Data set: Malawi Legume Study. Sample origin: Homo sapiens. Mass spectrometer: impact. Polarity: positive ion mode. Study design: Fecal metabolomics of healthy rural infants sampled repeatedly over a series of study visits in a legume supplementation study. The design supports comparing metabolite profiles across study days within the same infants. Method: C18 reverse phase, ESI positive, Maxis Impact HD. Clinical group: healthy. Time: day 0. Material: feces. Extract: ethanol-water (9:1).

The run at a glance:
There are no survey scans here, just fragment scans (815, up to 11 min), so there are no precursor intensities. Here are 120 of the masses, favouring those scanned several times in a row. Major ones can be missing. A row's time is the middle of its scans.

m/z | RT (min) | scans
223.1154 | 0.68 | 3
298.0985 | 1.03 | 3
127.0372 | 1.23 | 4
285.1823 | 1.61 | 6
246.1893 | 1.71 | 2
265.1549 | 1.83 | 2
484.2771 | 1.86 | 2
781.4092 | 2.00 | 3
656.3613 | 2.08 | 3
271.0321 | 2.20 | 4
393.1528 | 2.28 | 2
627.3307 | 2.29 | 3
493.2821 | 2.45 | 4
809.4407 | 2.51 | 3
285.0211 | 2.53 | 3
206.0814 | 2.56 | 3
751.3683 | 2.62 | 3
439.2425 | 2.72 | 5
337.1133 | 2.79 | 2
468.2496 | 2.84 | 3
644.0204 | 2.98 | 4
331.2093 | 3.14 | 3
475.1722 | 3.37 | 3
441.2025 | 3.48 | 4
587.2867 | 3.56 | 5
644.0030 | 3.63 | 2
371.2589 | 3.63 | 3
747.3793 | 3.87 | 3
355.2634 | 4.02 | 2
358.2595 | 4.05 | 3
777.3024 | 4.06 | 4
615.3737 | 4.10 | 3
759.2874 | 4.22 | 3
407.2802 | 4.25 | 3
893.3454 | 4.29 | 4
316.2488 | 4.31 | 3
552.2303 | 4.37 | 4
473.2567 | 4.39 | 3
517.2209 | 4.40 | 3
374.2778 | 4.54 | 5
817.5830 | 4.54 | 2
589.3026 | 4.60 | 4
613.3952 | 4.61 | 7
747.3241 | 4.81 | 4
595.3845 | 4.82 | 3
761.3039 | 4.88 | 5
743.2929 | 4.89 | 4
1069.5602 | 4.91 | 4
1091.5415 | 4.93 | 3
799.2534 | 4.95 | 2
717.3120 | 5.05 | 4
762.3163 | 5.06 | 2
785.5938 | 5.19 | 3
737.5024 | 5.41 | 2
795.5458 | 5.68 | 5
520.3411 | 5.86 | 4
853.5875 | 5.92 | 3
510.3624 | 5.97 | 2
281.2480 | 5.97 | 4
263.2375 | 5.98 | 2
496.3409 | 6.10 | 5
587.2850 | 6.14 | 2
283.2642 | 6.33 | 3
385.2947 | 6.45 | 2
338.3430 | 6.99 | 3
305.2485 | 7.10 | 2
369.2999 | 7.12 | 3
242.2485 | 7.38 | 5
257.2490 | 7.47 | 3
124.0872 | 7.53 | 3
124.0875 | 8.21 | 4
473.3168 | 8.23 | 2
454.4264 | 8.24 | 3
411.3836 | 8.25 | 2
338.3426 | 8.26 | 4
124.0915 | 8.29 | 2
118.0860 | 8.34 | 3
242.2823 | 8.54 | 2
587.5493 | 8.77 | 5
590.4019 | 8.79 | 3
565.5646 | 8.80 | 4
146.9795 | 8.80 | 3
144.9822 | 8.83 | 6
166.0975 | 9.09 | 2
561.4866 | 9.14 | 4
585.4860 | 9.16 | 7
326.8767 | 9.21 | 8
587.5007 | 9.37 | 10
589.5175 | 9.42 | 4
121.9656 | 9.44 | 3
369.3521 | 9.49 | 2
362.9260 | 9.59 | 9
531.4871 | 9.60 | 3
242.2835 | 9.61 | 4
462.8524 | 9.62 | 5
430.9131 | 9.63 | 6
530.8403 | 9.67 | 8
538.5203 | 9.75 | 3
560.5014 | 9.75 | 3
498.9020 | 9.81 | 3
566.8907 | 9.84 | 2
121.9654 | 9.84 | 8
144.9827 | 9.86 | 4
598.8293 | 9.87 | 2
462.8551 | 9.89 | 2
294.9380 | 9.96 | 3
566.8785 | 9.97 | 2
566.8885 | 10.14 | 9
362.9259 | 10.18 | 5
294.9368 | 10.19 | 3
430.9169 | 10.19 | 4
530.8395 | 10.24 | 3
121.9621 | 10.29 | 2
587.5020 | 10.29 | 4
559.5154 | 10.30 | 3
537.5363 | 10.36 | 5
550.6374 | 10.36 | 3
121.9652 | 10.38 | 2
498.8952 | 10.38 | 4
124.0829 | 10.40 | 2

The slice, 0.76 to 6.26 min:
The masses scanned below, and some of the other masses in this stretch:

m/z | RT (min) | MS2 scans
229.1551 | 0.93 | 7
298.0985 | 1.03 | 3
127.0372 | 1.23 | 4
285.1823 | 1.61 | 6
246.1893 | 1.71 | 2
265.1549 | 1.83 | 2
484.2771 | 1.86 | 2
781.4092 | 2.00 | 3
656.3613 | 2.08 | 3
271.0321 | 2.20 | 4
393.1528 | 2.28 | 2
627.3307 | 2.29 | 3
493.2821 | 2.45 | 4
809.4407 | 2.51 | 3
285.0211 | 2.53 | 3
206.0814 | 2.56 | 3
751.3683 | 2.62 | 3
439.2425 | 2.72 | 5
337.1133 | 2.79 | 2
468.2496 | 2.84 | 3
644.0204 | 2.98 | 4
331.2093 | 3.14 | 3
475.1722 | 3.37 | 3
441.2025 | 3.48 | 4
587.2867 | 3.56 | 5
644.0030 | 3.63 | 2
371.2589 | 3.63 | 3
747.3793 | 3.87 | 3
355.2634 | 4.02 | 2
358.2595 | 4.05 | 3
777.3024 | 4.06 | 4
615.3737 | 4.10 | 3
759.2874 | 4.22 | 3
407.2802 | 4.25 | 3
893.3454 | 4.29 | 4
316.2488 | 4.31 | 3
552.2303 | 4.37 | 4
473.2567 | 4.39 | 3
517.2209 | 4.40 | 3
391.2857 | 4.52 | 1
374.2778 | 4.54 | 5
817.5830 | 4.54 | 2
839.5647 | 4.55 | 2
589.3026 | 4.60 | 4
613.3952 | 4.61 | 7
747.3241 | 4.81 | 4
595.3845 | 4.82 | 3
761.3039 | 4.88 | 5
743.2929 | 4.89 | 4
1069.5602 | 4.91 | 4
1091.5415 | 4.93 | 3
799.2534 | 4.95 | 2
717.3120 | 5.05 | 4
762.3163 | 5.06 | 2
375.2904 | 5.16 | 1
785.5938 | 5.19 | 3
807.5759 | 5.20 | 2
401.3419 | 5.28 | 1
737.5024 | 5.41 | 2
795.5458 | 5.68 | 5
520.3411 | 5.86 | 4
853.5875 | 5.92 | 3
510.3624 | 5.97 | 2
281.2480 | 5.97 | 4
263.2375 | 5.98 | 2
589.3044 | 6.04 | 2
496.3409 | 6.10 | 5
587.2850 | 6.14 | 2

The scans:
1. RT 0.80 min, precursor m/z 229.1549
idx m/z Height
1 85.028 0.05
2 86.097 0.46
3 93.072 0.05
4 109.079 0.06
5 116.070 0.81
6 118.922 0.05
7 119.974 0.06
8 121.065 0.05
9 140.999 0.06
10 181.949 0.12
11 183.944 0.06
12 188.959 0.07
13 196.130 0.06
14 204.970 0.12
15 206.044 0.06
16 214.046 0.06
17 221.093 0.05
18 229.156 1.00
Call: Likely formula C11H20N2O3 ([M+H]+, ion C11H21N2O3+).
Chance of each structure for C11H20N2O3 [M+H]+:
- H-Ile-Pro-OH, CCC(C)C(N)C(=O)N1CCCC1C(=O)O (10%)
- Leucylproline, CC(C)CC(N)C(=O)N1CCCC1C(=O)O (7%)
- not listed (83%)
Peak formulas, by exact mass:
- 85.028: C4H5O2+
- 86.097: C5H12N+
- 116.070: C5H10NO2+
- 121.065: C8H9O+
- 229.156: C11H21N2O3+ (precursor)

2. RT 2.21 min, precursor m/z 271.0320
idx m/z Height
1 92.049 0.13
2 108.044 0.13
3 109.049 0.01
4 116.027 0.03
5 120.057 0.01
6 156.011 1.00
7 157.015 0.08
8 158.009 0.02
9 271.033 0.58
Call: Putatively sulfamethizole (C9H10N4O2S2, [M+H]+): Cc1nnc(NS(=O)(=O)c2ccc(N)cc2)s1.
Peak formulas, by exact mass:
- 92.049: C6H6N+ (*c1ccc(N)cc1)
- 108.044: C6H6NO+
- 116.027: C3H6N3S+
- 156.011: C6H6NO2S+ (*S(=O)(=O)c1ccc(N)cc1)
- 158.009: C6H8NS2+
- 271.033: C9H11N4O2S2+ (precursor)

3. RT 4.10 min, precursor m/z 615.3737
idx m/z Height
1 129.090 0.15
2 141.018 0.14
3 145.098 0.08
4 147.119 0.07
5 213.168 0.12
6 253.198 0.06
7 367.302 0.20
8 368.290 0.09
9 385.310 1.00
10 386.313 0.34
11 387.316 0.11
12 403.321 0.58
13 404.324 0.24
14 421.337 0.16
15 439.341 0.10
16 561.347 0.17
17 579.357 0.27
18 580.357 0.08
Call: Likely formula C32H54O11 ([M+H]+, ion C32H55O11+). Class: Steroids and steroid derivatives.
Peak formulas, by exact mass:
- 129.090: C7H13O2+
- 141.018: C6H5O4+
- 385.310: C26H41O2+
- 403.321: C26H43O3+
- 439.341: C26H47O5+
- 561.347: C32H49O8+ loss of 3 H2O
- 579.357: C32H51O9+ loss of 2 H2O

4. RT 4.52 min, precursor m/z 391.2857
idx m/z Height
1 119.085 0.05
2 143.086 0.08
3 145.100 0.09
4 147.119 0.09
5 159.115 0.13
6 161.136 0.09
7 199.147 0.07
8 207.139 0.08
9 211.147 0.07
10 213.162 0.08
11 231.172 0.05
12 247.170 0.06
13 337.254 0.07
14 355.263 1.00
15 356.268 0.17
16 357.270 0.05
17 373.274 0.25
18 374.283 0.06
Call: Composition C24H39O4+; not identified further. Class: Steroids and steroid derivatives.
Peak formulas, by exact mass:
- 119.085: C9H11+
- 143.086: C11H11+
- 145.100: C11H13+
- 199.147: C15H19+
- 207.139: C13H19O2+
- 211.147: C16H19+
- 213.162: C16H21+
- 247.170: C16H23O2+
- 337.254: C24H33O+ loss of 3 H2O
- 355.263: C24H35O2+ loss of 2 H2O
- 373.274: C24H37O3+ loss of H2O

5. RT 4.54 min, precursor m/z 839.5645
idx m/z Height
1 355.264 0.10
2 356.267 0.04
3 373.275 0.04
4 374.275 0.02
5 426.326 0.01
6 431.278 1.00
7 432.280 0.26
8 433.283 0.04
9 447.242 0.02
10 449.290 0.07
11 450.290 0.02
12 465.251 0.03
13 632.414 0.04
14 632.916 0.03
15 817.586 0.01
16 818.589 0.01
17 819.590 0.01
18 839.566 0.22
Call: Composition C48H80NaO10+; not identified further. Class: Steroids and steroid derivatives.

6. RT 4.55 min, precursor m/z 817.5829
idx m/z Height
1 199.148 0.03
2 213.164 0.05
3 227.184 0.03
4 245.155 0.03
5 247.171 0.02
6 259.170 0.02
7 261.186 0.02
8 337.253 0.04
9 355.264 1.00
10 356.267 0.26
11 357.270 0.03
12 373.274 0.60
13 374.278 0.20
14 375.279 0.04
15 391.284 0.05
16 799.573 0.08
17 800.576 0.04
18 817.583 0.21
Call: Composition C48H81O10+; not identified further.
Peak formulas, by exact mass:
- 213.164: C16H21+
- 355.264: C24H35O2+
- 373.274: C24H37O3+
- 391.284: C24H39O4+
- 799.573: C48H79O9+ loss of H2O
- 817.583: C48H81O10+ (precursor)

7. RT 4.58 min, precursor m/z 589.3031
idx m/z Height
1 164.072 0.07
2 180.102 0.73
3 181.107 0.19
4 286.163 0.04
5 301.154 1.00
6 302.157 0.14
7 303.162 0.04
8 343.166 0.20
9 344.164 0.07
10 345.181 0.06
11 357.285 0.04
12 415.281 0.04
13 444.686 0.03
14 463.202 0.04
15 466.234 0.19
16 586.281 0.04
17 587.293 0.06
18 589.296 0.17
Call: Likely formula C33H40N4O6 ([M+H]+, ion C33H41N4O6+). Class: Tetrapyrroles and derivatives.
Chance of each structure for C33H40N4O6 [M+H]+:
- C=CC1=C(C)C(Cc2[nH]c(Cc3[nH]c(CC4NC(=O)C(C)=C4C=C)c(C)c3CCC(=O)O)c(CCC(=O)O)c2C)NC1=O (23%)
- CCC1=C(C)C(=O)NC1=Cc1[nH]c(Cc2[nH]c(C=C3NC(=O)C(C)=C3CC)c(C)c2CCC(=O)O)c(CCC(=O)O)c1C (3%)
- C=CC1=C(C)C(Cc2[nH]c(Cc3[nH]c(CC4NC(=O)C(C=C)=C4C)c(C)c3CCC(=O)O)c(CCC(=O)O)c2C)NC1=O (in silico) (3%)
- not listed (71%)
Peak formulas, by exact mass:
- 180.102: C10H14NO2+
- 301.154: C17H21N2O3+
- 343.166: C19H23N2O4+
- 344.164: C23H22NO2+
- 345.181: C19H25N2O4+

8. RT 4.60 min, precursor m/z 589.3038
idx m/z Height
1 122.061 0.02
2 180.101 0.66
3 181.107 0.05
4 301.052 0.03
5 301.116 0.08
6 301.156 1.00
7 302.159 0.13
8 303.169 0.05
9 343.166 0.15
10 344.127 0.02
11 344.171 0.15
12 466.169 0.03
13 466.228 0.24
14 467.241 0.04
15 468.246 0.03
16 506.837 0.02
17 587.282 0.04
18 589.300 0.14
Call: Likely formula C33H40N4O6 ([M+H]+, ion C33H41N4O6+). Class: Tetrapyrroles and derivatives.
Chance of each structure for C33H40N4O6 [M+H]+:
- C=CC1=C(C)C(Cc2[nH]c(Cc3[nH]c(CC4NC(=O)C(C)=C4C=C)c(C)c3CCC(=O)O)c(CCC(=O)O)c2C)NC1=O (40%)
- C=CC1=C(C)C(Cc2[nH]c(Cc3[nH]c(CC4NC(=O)C(C=C)=C4C)c(C)c3CCC(=O)O)c(CCC(=O)O)c2C)NC1=O (in silico) (3%)
- not listed (57%)
Peak formulas, by exact mass:
- 180.101: C10H14NO2+
- 301.116: C11H17N4O6+
- 301.156: C17H21N2O3+
- 343.166: C19H23N2O4+
- 589.300: C33H41N4O6+ (precursor)

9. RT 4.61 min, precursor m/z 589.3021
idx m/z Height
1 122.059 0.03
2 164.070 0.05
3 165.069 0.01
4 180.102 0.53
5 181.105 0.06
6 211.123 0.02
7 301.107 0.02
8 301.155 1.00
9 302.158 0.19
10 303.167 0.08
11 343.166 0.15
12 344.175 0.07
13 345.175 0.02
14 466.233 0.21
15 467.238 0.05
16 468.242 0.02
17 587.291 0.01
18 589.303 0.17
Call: Likely formula C33H40N4O6 ([M+H]+, ion C33H41N4O6+).
Chance of each structure for C33H40N4O6 [M+H]+:
- C=CC1=C(C)C(Cc2[nH]c(Cc3[nH]c(CC4NC(=O)C(C)=C4C=C)c(C)c3CCC(=O)O)c(CCC(=O)O)c2C)NC1=O (40%)
- C=CC1=C(C)C(Cc2[nH]c(Cc3[nH]c(CC4NC(=O)C(C=C)=C4C)c(C)c3CCC(=O)O)c(CCC(=O)O)c2C)NC1=O (in silico) (3%)
- not listed (57%)
Peak formulas, by exact mass:
- 164.070: C9H10NO2+
- 180.102: C10H14NO2+
- 301.155: C17H21N2O3+
- 303.167: C12H23N4O5+
- 343.166: C19H23N2O4+
- 344.175: C22H22N3O+
- 466.233: C26H32N3O5+
- 589.303: C33H41N4O6+ (precursor)

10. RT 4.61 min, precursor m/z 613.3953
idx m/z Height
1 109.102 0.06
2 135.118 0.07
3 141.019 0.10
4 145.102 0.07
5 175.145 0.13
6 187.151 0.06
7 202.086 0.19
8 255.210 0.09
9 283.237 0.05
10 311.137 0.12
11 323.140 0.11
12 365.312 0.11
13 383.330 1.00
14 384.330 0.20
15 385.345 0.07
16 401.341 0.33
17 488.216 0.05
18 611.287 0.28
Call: Composition C33H57O10+; not identified further. Class: Steroids and steroid derivatives.
Peak formulas, by exact mass:
- 109.102: C8H13+
- 141.019: C6H5O4+
- 145.102: C11H13+
- 255.210: C19H27+
- 383.330: C27H43O+
- 385.345: C27H45O+
- 401.341: C27H45O2+

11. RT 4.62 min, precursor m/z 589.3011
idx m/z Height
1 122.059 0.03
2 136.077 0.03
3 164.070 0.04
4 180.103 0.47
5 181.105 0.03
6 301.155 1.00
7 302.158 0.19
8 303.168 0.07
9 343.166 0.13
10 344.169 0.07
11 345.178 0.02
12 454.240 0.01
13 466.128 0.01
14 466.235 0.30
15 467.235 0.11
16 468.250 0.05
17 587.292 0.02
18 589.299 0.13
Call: Likely formula C33H40N4O6 ([M+H]+, ion C33H41N4O6+). Class: Tetrapyrroles and derivatives.
Chance of each structure for C33H40N4O6 [M+H]+:
- C=CC1=C(C)C(Cc2[nH]c(Cc3[nH]c(CC4NC(=O)C(C)=C4C=C)c(C)c3CCC(=O)O)c(CCC(=O)O)c2C)NC1=O (40%)
- C=CC1=C(C)C(Cc2[nH]c(Cc3[nH]c(CC4NC(=O)C(C=C)=C4C)c(C)c3CCC(=O)O)c(CCC(=O)O)c2C)NC1=O (in silico) (3%)
- not listed (57%)
Peak formulas, by exact mass:
- 180.103: C10H14NO2+
- 301.155: C17H21N2O3+
- 343.166: C19H23N2O4+
- 467.235: C30H31N2O3+

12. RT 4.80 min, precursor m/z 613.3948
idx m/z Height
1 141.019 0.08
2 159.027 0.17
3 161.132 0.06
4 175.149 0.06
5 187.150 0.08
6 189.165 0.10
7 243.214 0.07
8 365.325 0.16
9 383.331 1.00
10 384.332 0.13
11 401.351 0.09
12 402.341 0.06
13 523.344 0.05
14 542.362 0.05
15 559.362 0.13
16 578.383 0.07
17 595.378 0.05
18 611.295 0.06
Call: Likely formula C33H56O10 ([M+H]+, ion C33H57O10+). Class: Steroids and steroid derivatives.
Chance of each structure for C33H56O10 [M+H]+:
- cholestane-3,7,12,25-tetrol-3-glucuronide, CC(CCCC(C)(C)O)C1CCC2C3C(O)CC4CC(OC5OC(C(=O)O)C(O)C(O)C5O)CCC4(C)C3CC(O)C12C (35%)
- CC(CCCC(C)C1CCC2C3C(O)CC4CC(O)C(O)CC4(C)C3CCC12C)COC1OC(C(=O)O)C(O)C(O)C1O (in silico) (3%)
- not listed (62%)
Peak formulas, by exact mass:
- 141.019: C6H5O4+
- 161.132: C12H17+
- 175.149: C13H19+
- 189.165: C14H21+
- 383.331: C27H43O+
- 559.362: C33H51O7+ loss of 3 H2O

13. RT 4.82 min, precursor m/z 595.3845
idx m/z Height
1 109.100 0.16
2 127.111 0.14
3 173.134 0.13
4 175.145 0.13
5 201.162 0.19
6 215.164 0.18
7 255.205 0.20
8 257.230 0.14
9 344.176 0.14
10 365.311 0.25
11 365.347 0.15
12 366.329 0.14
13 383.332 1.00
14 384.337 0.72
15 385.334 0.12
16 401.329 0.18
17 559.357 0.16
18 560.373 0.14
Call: Composition C33H55O9+; not identified further.
Peak formulas, by exact mass:
- 127.111: C8H15O+
- 173.134: C13H17+
- 215.164: C12H23O3+
- 383.332: C27H43O+
- 401.329: C23H45O5+

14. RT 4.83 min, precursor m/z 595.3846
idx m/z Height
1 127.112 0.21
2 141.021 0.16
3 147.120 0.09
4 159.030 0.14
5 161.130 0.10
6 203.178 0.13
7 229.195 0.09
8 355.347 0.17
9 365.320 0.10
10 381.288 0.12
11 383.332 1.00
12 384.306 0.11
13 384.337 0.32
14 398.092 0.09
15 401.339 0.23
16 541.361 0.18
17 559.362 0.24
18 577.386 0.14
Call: Composition C33H55O9+; not identified further.
Peak formulas, by exact mass:
- 127.112: C8H15O+
- 159.030: C6H7O5+
- 229.195: C17H25+
- 365.320: C27H41+
- 381.288: C19H41O7+
- 383.332: C27H43O+
- 401.339: C27H45O2+
- 559.362: C33H51O7+ loss of 2 H2O

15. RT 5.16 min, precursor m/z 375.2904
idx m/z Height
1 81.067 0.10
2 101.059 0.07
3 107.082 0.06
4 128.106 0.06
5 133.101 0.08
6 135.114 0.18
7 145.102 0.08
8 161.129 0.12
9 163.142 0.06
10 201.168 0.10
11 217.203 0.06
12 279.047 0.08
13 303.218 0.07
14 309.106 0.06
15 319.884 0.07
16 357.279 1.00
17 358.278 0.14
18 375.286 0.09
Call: Composition C24H39O3+; not identified further. Class: Steroids and steroid derivatives.
Peak formulas, by exact mass:
- 101.059: C5H9O2+
- 133.101: C10H13+
- 145.102: C11H13+
- 357.279: C24H37O2+ loss of H2O
- 375.286: C24H39O3+ (precursor)

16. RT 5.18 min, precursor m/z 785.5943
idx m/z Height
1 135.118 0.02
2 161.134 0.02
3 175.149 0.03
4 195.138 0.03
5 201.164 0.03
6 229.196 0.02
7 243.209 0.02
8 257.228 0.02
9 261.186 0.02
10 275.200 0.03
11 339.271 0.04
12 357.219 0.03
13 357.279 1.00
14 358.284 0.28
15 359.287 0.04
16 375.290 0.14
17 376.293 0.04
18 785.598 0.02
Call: Composition C48H81O8+; not identified further. Class: Steroids and steroid derivatives.
Peak formulas, by exact mass:
- 339.271: C24H35O+
- 357.279: C24H37O2+
- 375.290: C24H39O3+
- 785.598: C48H81O8+ (precursor)

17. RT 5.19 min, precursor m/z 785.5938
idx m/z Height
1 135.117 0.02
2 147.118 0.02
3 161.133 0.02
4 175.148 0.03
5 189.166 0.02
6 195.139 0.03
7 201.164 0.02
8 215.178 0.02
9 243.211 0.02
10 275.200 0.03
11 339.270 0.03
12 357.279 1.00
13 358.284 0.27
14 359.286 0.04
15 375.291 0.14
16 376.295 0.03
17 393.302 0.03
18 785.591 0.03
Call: Composition C48H81O8+; not identified further. Class: Steroids and steroid derivatives.
Peak formulas, by exact mass:
- 357.279: C24H37O2+
- 375.291: C24H39O3+
- 785.591: C48H81O8+ (precursor)

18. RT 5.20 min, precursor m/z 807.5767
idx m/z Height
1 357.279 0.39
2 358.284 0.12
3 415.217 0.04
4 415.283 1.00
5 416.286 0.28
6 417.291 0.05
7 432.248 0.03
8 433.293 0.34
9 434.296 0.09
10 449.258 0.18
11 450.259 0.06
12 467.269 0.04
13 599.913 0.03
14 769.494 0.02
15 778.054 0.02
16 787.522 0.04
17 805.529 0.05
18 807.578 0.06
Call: Composition C48H80NaO8+; not identified further. Class: Steroids and steroid derivatives.

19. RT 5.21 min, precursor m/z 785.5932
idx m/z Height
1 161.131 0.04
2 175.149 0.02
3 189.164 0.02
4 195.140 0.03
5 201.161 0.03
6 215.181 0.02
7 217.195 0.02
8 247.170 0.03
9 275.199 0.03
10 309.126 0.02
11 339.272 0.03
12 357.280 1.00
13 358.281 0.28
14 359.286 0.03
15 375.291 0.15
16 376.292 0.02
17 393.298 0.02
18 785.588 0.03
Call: Composition C48H81O8+; not identified further. Class: Steroids and steroid derivatives.
Peak formulas, by exact mass:
- 357.280: C24H37O2+
- 375.291: C24H39O3+
- 785.588: C48H81O8+ (precursor)

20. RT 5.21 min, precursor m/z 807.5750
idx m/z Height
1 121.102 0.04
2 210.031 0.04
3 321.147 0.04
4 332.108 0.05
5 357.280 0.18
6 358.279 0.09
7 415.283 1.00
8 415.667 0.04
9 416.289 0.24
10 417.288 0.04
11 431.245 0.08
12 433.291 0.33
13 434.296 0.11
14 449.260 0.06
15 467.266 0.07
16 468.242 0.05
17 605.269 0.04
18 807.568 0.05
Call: Composition C48H80NaO8+; not identified further. Class: Steroids and steroid derivatives.
Peak formulas, by exact mass:
- 357.280: C24H37O2+
- 431.245: C25H35O6+
- 467.266: C25H39O8+
- 807.568: C48H80NaO8+ (precursor)

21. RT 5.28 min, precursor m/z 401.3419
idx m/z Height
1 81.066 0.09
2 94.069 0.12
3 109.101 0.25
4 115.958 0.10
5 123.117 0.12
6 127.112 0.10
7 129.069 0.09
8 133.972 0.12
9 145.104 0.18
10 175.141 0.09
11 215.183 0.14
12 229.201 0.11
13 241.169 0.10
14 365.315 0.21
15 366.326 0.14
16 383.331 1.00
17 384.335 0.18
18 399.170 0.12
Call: Composition C27H45O2+; not identified further. Class: Steroids and steroid derivatives.
Chance of each structure:
- alfacalcidol, C=C1C(=CC=C2CCCC3(C)C2CCC3C(C)CCCC(C)C)CC(O)CC1O as [M+H]+ (18%)
- cholesta-5,7-dien-3beta,25-diol, CC(CCCC(C)(C)O)C1CCC2C3=CC=C4CC(O)CCC4(C)C3CCC21C as [M+H]+ (11%)
- 7alpha,25-dihydroxycholesterol, CC(CCCC(C)(C)O)C1CCC2C3C(O)C=C4CC(O)CCC4(C)C3CCC12C as [M+H-H2O]+ (9%)
- 3beta-hydroxy-5-cholesten-26-al, CC(C=O)CCCC(C)C1CCC2C3CC=C4CC(O)CCC4(C)C3CCC12C as [M+H]+ (5%)
- not listed (57%)
Peak formulas, by exact mass:
- 109.101: C8H13+
- 123.117: C9H15+
- 127.112: C8H15O+
- 383.331: C27H43O+ loss of H2O

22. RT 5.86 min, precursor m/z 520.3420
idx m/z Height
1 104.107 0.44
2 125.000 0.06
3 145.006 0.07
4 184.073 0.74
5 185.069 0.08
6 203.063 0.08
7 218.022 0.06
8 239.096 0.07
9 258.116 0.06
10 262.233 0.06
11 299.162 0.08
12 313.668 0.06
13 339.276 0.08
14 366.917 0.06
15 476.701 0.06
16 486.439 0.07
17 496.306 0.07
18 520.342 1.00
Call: LPC 18:2, C26H50NO7P, [M+H]+; lysophosphatidylcholine by its class-specific fragments.
Peak formulas, by exact mass:
- 104.107: C5H14NO+
- 125.000: C2H6O4P+
- 184.073: C5H15NO4P+
- 218.022: C7H9NO5P+
- 299.162: C12H28O6P+
- 520.342: C26H51NO7P+ (precursor)

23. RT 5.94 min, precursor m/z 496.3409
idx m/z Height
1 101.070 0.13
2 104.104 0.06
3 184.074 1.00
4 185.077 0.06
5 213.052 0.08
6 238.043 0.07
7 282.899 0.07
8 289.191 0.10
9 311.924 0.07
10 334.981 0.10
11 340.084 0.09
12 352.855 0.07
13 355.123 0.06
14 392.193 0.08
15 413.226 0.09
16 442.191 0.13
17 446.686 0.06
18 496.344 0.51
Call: Composition C24H51NO7P+; not identified further. Class: Glycerophospholipids.
Peak formulas, by exact mass:
- 184.074: C5H15NO4P+
- 213.052: C6H14O6P+
- 289.191: C15H30O3P+
- 496.344: C24H51NO7P+ (precursor)

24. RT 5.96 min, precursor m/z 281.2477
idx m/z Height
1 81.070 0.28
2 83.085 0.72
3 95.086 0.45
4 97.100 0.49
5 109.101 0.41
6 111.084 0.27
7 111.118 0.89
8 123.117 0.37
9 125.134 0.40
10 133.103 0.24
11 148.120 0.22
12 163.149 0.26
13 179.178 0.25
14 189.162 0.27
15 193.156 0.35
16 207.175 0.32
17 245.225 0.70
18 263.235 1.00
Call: Composition C18H33O2+; not identified further.
Peak formulas, by exact mass:
- 81.070: C6H9+
- 83.085: C6H11+
- 95.086: C7H11+
- 97.100: C7H13+
- 109.101: C8H13+
- 111.118: C8H15+
- 123.117: C9H15+
- 125.134: C9H17+
- 163.149: C12H19+
- 207.175: C14H23O+ loss of C4H10O
- 245.225: C18H29+ loss of 2 H2O
- 263.235: C18H31O+ loss of H2O

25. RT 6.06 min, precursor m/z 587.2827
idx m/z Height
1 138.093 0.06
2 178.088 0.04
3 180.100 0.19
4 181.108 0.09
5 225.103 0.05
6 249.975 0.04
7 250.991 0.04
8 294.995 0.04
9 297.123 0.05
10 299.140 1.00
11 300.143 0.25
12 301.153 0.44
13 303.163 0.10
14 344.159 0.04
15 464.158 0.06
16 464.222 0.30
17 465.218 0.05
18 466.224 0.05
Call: Likely formula C33H38N4O6 ([M+H]+, ion C33H39N4O6+). Class: Tetrapyrroles and derivatives.
Peak formulas, by exact mass:
- 225.103: C14H13N2O+
- 297.123: C17H17N2O3+
- 299.140: C17H19N2O3+
- 344.159: C18H22N3O4+
- 465.218: C30H29N2O3+

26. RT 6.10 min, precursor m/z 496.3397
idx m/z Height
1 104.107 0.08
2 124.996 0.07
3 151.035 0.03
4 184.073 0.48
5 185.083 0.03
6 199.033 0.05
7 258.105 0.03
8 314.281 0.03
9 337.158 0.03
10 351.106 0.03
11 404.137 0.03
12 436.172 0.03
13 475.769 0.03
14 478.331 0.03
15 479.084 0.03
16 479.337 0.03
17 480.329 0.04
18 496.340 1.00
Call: [M+H]+ of LPC 16:0, C24H50NO7P (rule-based lipid annotation). The spectrum gives chain length, not branching or attachment site.
Peak formulas, by exact mass:
- 104.107: C5H14NO+
- 184.073: C5H15NO4P+
- 478.331: C24H49NO6P+ loss of H2O
- 496.340: C24H51NO7P+ (precursor)

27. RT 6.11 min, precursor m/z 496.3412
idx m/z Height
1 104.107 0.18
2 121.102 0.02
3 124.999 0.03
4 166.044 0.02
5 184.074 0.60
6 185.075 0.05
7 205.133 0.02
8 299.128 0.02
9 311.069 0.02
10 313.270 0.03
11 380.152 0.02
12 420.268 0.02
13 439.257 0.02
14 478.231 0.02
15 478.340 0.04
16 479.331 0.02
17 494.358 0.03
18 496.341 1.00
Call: LPC 16:0, C24H50NO7P, [M+H]+; lysophosphatidylcholine by its class-specific fragments. The spectrum gives chain length, not branching or attachment site.
Peak formulas, by exact mass:
- 104.107: C5H14NO+
- 121.102: C9H13+
- 124.999: C2H6O4P+
- 184.074: C5H15NO4P+
- 496.341: C24H51NO7P+ (precursor)

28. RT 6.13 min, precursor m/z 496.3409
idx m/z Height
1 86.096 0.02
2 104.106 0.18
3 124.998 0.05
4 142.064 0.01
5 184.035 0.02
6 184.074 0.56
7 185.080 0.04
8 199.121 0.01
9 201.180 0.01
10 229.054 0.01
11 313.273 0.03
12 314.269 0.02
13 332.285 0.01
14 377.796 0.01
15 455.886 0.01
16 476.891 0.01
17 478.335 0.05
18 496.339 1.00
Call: Lipid: LPC 16:0 (C24H50NO7P, [M+H]+).
Peak formulas, by exact mass:
- 86.096: C5H12N+
- 104.106: C5H14NO+
- 184.074: C5H15NO4P+
- 313.273: C19H37O3+
- 496.339: C24H51NO7P+ (precursor)

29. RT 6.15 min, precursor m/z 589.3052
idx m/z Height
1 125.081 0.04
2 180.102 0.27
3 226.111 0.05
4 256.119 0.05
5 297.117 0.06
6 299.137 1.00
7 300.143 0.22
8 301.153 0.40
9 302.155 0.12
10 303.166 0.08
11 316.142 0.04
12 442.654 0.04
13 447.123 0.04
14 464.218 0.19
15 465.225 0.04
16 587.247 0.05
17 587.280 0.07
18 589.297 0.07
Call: Likely formula C33H40N4O6 ([M+H]+, ion C33H41N4O6+). Class: Tetrapyrroles and derivatives.
Peak formulas, by exact mass:
- 180.102: C10H14NO2+
- 256.119: C12H18NO5+
- 297.117: C12H17N4O5+
- 301.153: C17H21N2O3+
- 303.166: C12H23N4O5+
- 464.218: C26H30N3O5+
- 589.297: C33H41N4O6+ (precursor)

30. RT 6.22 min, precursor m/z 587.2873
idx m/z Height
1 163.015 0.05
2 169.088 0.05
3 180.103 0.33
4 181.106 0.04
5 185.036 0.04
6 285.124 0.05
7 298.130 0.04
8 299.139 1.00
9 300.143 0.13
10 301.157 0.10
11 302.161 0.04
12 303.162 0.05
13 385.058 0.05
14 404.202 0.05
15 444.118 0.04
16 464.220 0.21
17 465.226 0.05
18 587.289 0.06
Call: Likely formula C33H38N4O6 ([M+H]+, ion C33H39N4O6+). Class: Tetrapyrroles and derivatives.
Peak formulas, by exact mass:
- 180.103: C10H14NO2+
- 285.124: C16H17N2O3+
- 298.130: C14H20NO6+
- 299.139: C17H19N2O3+
- 404.202: C29H26NO+
- 444.118: C24H18N3O6+
- 587.289: C33H39N4O6+ (precursor)

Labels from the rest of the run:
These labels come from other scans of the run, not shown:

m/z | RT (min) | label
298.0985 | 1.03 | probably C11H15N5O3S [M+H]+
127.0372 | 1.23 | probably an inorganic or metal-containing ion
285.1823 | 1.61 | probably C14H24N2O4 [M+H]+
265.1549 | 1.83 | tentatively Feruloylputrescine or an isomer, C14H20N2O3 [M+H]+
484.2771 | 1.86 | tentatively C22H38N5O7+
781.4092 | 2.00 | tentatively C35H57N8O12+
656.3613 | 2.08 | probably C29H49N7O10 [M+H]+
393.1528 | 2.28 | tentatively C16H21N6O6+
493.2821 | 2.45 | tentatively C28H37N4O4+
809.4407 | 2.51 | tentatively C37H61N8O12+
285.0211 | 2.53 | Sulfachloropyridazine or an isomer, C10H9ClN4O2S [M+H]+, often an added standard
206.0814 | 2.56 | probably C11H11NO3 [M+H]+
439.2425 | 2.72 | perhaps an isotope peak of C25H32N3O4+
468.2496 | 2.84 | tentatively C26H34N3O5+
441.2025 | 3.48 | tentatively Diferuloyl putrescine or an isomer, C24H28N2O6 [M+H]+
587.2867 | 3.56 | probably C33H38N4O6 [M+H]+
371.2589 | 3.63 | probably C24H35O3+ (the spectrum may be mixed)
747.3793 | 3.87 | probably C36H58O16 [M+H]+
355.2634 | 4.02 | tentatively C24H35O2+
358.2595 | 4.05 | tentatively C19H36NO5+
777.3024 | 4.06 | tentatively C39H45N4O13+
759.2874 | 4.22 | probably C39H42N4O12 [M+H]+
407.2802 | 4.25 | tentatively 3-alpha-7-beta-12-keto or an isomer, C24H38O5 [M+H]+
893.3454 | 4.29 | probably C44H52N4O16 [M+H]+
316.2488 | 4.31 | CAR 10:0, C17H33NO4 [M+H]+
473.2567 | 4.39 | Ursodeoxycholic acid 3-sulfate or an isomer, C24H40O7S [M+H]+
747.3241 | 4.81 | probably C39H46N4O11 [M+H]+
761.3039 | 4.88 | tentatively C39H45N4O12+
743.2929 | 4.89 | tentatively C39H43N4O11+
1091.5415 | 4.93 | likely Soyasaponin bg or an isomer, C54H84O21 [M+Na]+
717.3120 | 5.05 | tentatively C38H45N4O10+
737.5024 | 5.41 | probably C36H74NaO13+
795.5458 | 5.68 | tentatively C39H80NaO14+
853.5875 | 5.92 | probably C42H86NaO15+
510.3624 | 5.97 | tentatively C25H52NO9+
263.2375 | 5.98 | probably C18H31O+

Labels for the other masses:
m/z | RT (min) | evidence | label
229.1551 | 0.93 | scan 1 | probably C11H20N2O3 [M+H]+
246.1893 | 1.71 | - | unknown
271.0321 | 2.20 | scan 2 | putatively sulfamethizole, C9H10N4O2S2 [M+H]+, often an added standard
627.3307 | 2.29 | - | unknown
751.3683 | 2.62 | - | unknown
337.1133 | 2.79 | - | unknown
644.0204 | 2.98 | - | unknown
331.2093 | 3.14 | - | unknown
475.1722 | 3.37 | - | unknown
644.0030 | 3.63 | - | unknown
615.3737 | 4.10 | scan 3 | probably C32H54O11 [M+H]+
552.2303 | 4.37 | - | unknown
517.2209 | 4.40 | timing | probably [M+2Na-H]+ of the molecule that gives 473.2567 (Ursodeoxycholic acid 3-sulfate or an isomer)
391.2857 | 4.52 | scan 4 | C24H39O4+
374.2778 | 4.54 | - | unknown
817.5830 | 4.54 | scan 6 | C48H81O10+
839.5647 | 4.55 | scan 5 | C48H80NaO10+
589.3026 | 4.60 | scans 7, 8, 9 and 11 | probably C33H40N4O6 [M+H]+
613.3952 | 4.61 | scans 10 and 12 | probably C33H56O10 [M+H]+
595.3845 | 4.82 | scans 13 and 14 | C33H55O9+
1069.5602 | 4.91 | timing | probably [M+H]+ of the molecule that gives 1091.5415 (likely Soyasaponin bg or an isomer)
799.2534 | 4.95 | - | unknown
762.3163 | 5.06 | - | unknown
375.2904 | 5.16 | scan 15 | C24H39O3+
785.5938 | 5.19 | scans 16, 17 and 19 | C48H81O8+
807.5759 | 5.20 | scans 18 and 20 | C48H80NaO8+
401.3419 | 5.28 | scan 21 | C27H45O2+
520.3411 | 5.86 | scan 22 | LPC 18:2, C26H50NO7P [M+H]+
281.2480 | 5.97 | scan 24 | C18H33O2+
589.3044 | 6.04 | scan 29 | probably C33H40N4O6 [M+H]+
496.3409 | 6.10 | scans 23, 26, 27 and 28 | LPC 16:0, C24H50NO7P [M+H]+
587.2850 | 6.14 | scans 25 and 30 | probably C33H38N4O6 [M+H]+

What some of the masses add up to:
- At 4.39 min, 2 masses probably come from one molecule, Ursodeoxycholic acid 3-sulfate or an isomer (C24H40O7S): 473.2567 [M+H]+ and 517.2209 [M+2Na-H]+.
- At 4.93 min, 2 masses probably come from one molecule, likely Soyasaponin bg or an isomer (C54H84O21): 1091.5415 [M+Na]+ and 1069.5602 [M+H]+.